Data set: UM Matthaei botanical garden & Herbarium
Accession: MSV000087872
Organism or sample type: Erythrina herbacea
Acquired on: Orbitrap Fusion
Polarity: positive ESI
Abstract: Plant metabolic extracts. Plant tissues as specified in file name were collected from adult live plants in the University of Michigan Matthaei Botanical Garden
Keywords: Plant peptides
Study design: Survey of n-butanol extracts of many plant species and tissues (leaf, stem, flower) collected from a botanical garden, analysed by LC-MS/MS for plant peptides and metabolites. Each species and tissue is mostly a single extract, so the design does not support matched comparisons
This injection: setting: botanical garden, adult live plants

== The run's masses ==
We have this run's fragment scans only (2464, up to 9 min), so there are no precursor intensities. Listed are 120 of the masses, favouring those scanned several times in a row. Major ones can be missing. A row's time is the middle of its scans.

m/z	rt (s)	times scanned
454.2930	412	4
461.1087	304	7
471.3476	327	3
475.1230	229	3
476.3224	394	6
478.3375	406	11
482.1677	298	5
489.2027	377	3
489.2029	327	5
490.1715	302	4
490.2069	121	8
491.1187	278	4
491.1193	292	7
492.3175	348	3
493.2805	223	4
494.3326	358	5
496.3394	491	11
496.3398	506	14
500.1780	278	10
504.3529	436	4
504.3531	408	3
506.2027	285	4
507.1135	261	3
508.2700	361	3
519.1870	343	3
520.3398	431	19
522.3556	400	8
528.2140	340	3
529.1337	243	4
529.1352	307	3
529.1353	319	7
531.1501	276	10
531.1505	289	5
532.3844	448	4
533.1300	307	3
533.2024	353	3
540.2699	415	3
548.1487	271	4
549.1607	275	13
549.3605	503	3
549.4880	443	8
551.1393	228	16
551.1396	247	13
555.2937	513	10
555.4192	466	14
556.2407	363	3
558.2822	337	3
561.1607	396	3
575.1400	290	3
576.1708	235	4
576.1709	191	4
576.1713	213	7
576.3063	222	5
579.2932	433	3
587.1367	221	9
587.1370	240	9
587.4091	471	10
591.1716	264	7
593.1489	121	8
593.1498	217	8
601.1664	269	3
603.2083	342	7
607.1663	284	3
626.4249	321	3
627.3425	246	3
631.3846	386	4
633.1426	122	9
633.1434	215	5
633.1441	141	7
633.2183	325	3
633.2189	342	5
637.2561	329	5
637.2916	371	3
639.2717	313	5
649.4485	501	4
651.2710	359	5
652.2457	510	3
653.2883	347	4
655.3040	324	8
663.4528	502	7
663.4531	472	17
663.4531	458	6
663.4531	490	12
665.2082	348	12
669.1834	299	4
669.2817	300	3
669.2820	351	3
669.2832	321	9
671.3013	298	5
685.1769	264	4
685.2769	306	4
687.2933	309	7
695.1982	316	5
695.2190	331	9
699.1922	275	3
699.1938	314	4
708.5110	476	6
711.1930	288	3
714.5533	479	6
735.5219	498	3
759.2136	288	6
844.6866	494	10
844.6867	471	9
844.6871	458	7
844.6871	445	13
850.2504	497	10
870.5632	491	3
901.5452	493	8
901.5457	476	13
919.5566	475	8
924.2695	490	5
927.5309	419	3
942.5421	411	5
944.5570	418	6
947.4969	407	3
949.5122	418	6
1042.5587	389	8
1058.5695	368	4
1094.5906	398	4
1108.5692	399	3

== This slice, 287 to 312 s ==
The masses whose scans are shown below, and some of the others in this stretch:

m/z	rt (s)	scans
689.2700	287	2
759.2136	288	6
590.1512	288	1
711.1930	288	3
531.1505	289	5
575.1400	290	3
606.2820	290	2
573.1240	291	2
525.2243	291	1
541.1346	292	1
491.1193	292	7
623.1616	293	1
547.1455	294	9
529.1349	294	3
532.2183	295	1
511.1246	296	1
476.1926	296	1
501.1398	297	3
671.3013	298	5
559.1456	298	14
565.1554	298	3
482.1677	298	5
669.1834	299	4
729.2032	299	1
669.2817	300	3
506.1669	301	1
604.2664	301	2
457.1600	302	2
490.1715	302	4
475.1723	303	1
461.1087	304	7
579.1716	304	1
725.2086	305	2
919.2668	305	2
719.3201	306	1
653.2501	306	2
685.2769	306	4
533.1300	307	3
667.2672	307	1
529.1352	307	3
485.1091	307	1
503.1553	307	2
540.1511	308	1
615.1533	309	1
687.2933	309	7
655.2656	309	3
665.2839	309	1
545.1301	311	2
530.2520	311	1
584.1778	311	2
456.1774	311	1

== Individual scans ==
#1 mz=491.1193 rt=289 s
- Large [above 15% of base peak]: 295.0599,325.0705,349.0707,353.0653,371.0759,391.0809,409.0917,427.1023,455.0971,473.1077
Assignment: Assigned ions: 427.1023 C22H19O9+, 353.0653 C19H13O7+, 325.0705 C18H13O6+. Likely formula C23H22O12 ([M+H]+, ion C23H23O12+).

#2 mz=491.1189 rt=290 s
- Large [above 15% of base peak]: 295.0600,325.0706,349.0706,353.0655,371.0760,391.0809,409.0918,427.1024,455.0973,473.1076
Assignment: Fragments: 427.1024 C22H19O9+, 353.0655 C19H13O7+, 325.0706 C18H13O6+. Composition C23H23O12+; not identified further.

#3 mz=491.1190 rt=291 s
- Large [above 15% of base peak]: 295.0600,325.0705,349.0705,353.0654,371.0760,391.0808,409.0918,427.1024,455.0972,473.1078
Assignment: Assigned ions: 427.1024 C22H19O9+, 353.0654 C19H13O7+, 325.0705 C18H13O6+. Likely formula C23H22O12 ([M+H]+, ion C23H23O12+).

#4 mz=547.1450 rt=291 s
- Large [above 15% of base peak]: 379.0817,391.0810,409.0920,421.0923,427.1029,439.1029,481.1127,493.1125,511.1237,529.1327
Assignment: Fragment formulas: 511.1237 C26H23O11+, 493.1125 C26H21O10+, 481.1127 C25H21O10+, 427.1029 C22H19O9+, 409.0920 C22H17O8+, 379.0817 C21H15O7+. Composition C26H27O13+; not identified further. Likely class: Flavonoids.

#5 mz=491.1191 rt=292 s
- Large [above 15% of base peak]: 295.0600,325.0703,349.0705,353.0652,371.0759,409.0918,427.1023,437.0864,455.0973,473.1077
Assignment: Peaks explained: 455.0973 C23H19O10+, 427.1023 C22H19O9+, 371.0759 C19H15O8+, 353.0652 C19H13O7+. Likely formula C23H22O12 ([M+H]+, ion C23H23O12+).

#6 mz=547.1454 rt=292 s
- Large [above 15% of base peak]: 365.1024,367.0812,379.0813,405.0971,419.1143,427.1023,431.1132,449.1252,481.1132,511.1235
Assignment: Likely formula C26H26O13 ([M+H]+, ion C26H27O13+).

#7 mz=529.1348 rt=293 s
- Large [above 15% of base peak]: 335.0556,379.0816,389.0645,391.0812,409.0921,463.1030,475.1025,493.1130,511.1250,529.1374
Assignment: Precursor loses H2O to 511.1250. No confident formula. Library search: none.

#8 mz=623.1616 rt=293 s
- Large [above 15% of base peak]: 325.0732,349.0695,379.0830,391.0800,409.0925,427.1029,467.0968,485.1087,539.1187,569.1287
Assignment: Composition C28H31O16+; not identified further. Likely class: Flavonoids.

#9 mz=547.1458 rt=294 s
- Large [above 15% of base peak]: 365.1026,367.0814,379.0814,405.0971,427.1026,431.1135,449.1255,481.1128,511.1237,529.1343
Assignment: Likely formula C26H26O13 ([M+H]+, ion C26H27O13+).

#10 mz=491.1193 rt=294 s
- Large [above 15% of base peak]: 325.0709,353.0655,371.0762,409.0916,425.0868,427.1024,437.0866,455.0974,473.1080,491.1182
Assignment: Reads as metal adduct ion.

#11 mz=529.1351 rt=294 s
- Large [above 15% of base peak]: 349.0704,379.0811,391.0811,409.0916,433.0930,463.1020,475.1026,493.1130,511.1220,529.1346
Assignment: Best ion formula, uncertain: C26H25O12+. Another ion of the same compound would help confirm this.

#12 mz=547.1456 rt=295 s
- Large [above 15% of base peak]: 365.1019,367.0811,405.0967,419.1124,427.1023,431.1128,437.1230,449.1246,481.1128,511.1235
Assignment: Fragment formulas: 511.1235 C26H23O11+, 481.1128 C25H21O10+, 427.1023 C22H19O9+, 367.0811 C20H15O7+. Likely formula C26H26O13 ([M+H]+, ion C26H27O13+).

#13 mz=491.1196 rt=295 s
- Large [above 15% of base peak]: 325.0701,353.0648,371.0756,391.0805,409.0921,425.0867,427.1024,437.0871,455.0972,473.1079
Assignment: Reads as metal adduct ion.

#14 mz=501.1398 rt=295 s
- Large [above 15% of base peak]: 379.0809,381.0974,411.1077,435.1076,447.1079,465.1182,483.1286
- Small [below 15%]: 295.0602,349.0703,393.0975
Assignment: Precursor loses 3 H2O to 447.1079. Best ion formula, uncertain: C25H25O11+.

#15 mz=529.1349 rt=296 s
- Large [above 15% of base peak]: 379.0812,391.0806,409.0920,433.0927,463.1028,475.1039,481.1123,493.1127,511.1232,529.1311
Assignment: Peaks explained: 511.1232 C26H23O11+, 409.0920 C22H17O8+. Composition C26H25O12+; not identified further. Likely class: Flavonoids.

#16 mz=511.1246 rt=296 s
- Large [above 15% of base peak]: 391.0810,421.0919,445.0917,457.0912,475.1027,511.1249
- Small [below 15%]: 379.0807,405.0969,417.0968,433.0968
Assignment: Composition C26H23O11+; not identified further. Possibly formed in the source.

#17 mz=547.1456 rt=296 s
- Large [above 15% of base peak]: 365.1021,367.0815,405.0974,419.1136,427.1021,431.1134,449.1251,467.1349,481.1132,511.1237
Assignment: Likely formula C26H26O13 ([M+H]+, ion C26H27O13+).

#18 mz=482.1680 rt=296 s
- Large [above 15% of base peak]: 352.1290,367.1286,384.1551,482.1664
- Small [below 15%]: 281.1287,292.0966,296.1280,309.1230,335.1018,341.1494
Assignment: Probably not a sample metabolite as such: iron adduct ion, FeC18H36NO10+.

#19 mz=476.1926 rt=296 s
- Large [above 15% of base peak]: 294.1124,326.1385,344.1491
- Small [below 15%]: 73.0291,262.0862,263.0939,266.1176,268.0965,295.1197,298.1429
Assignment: No confident formula. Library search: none.

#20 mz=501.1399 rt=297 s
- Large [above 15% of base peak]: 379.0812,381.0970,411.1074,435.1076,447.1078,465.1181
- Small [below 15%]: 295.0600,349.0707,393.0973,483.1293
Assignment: Precursor loses H2O to 483.1293. Best ion formula, uncertain: C25H25O11+.

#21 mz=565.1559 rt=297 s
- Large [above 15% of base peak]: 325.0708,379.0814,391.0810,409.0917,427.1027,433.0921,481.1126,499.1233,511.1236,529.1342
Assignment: Level 2: Isoschaftoside | C26H28O14 | [M+H]+ | O=c1cc(-c2ccc(O)cc2)oc2c(C3OC(CO)C(O)C(O)C3O)c(O)c(C3OCC(O)C(O)C3O)c(O)c12 Alternative with the same formula: Schaftoside (O=c1cc(-c2ccc(O)cc2)oc2c(C3OCC(O)C(O)C3O)c(O)c(C3OC(CO)C(O)C(O)C3O)c(O)c12).

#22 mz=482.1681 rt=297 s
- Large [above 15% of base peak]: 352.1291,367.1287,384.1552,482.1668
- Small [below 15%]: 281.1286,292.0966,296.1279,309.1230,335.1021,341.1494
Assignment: Probably not a sample metabolite as such: iron adduct ion, FeC18H36NO10+.

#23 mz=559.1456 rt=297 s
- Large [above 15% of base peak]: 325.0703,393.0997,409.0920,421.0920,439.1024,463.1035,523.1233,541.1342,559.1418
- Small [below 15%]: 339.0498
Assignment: Best ion formula, uncertain: C27H27O13+.

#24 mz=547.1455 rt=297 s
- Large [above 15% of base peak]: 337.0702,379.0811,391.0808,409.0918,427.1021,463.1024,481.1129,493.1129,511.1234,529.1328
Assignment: Composition C26H27O13+; not identified further. Likely class: Flavonoids.

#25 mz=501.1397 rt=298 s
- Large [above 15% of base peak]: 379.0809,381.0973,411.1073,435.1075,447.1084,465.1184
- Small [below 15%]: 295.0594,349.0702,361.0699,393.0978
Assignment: Precursor loses 2 H2O to 465.1184, 3 H2O to 447.1084. Best ion formula, uncertain: C25H25O11+.

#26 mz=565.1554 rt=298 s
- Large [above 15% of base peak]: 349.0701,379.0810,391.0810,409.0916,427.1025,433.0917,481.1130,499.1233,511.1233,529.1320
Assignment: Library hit: Isoschaftoside; C26H28O14; [M+H]+; O=c1cc(-c2ccc(O)cc2)oc2c(C3OC(CO)C(O)C(O)C3O)c(O)c(C3OCC(O)C(O)C3O)c(O)c12. The isomer Schaftoside (O=c1cc(-c2ccc(O)cc2)oc2c(C3OCC(O)C(O)C3O)c(O)c(C3OC(CO)C(O)C(O)C3O)c(O)c12) fits about as well.

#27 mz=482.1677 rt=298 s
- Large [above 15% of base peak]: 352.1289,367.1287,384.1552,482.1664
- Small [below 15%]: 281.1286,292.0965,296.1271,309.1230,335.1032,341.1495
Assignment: Probably not a sample metabolite as such: iron adduct ion, FeC18H36NO10+.

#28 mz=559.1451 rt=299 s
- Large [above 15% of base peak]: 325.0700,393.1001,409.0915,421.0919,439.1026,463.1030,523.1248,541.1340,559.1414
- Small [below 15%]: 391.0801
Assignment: Precursor loses 2 H2O to 523.1248. Assigned ions: 541.1340 C27H25O12+, 439.1026 C23H19O9+. Best ion formula, uncertain: C27H27O13+.

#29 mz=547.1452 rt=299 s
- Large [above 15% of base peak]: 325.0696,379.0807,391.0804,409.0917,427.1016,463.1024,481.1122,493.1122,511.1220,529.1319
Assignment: Fragments: 493.1122 C26H21O10+, 481.1122 C25H21O10+, 427.1016 C22H19O9+, 409.0917 C22H17O8+. Likely formula C26H26O13 ([M+H]+, ion C26H27O13+). Likely class: Flavonoids.
Possible structures for C26H28O14 [M+H-H2O]+ (probability): Schaftoside, O=c1cc(-c2ccc(O)cc2)oc2c(C3OCC(O)C(O)C3O)c(O)c(C3OC(CO)C(O)C(O)C3O)c(O)c12: 0.09; Isoschaftoside, O=c1cc(-c2ccc(O)cc2)oc2c(C3OC(CO)C(O)C(O)C3O)c(O)c(C3OCC(O)C(O)C3O)c(O)c12: 0.04; none of these: 0.87

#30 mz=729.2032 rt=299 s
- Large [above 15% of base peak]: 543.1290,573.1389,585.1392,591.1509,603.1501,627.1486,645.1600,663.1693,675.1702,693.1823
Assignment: Precursor loses 2 H2O to 693.1823. Tentative formulas, best first: C36H33N4O13+ 0.19. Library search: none.

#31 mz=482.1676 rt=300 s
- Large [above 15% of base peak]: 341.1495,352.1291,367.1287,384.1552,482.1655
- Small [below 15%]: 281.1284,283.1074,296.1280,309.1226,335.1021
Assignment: Probably not a sample metabolite as such: iron adduct ion, FeC18H36NO10+.

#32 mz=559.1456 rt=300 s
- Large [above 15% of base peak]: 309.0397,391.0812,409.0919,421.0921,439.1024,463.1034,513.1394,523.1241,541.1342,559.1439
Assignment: Best ion formula, uncertain: C27H27O13+. Another ion of the same compound would help confirm this.

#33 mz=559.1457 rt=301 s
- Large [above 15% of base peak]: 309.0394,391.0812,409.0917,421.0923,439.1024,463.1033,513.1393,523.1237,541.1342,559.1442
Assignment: Best ion formula, uncertain: C27H27O13+.

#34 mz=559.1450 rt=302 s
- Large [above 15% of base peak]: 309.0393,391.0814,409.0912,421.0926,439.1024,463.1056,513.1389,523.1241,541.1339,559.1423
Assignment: Precursor loses 2 H2O to 523.1241. Best ion formula, uncertain: C27H27O13+.

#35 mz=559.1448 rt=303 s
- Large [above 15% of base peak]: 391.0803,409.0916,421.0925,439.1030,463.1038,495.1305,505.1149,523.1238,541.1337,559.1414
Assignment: Precursor loses 2 H2O to 523.1238, 3 H2O to 505.1149, CH2O2 + H2O to 495.1305. Best ion formula, uncertain: C27H27O13+.

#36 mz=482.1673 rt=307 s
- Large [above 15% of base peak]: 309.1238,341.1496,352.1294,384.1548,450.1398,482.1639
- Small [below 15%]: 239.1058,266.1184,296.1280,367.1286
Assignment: Probably not a sample metabolite as such: iron adduct ion, FeC18H36NO10+.

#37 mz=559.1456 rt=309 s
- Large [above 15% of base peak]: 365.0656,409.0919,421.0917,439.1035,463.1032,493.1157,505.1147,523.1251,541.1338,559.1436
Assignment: Precursor loses 2 H2O to 523.1251, 3 H2O to 505.1147. Best ion formula, uncertain: C27H27O13+. A better scan would help confirm this.

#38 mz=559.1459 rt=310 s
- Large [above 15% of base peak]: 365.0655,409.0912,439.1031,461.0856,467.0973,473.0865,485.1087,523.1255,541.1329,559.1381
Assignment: Precursor loses 2 H2O to 523.1255. No confident formula. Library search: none.

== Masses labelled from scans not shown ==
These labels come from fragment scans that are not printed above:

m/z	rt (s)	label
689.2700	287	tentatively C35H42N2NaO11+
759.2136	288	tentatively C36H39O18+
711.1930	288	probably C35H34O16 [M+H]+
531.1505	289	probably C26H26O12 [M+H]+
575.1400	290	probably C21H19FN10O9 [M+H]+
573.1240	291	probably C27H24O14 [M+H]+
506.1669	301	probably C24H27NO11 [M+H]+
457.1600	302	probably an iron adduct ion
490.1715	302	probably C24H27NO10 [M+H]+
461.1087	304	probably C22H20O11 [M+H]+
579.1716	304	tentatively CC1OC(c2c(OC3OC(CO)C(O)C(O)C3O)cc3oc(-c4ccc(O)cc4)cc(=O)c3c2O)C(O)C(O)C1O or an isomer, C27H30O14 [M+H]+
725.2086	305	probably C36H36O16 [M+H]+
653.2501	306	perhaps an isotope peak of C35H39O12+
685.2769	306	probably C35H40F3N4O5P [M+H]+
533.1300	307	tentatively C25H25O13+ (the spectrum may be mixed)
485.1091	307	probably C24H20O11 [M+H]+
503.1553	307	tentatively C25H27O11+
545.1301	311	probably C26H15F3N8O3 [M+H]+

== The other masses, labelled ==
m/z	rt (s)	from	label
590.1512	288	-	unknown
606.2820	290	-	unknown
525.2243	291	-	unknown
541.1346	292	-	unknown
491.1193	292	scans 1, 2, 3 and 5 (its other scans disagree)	probably C23H22O12 [M+H]+
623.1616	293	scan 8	C28H31O16+
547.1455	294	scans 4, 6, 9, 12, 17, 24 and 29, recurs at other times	probably C26H26O13 [M+H]+ (perhaps background, or a peak's tail)
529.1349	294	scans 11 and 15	tentatively C26H25O12+
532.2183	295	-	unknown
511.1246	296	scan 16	probably C26H23O11+
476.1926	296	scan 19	unknown
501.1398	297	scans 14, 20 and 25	tentatively C25H25O11+
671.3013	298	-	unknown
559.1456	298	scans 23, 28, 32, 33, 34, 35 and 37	tentatively C27H27O13+
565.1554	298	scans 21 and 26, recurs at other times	putatively Isoschaftoside or an isomer, C26H28O14 [M+H]+ (perhaps background, or a peak's tail)
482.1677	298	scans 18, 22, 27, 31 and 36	probably an iron adduct ion
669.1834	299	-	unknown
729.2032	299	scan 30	unknown
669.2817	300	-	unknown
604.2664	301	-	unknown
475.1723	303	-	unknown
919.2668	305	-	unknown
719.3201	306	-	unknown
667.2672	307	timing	probably [M+H-H2O]+ of the molecule that gives 685.2769 (C35H40F3N4O5P)
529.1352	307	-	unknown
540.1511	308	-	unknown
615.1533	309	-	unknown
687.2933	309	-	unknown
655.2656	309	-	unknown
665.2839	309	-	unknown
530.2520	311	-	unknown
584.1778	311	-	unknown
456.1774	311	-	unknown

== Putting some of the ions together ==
- At 306 s, 2 masses probably come from one molecule, C35H40F3N4O5P: 685.2769 [M+H]+ and 667.2672 [M+H-H2O]+.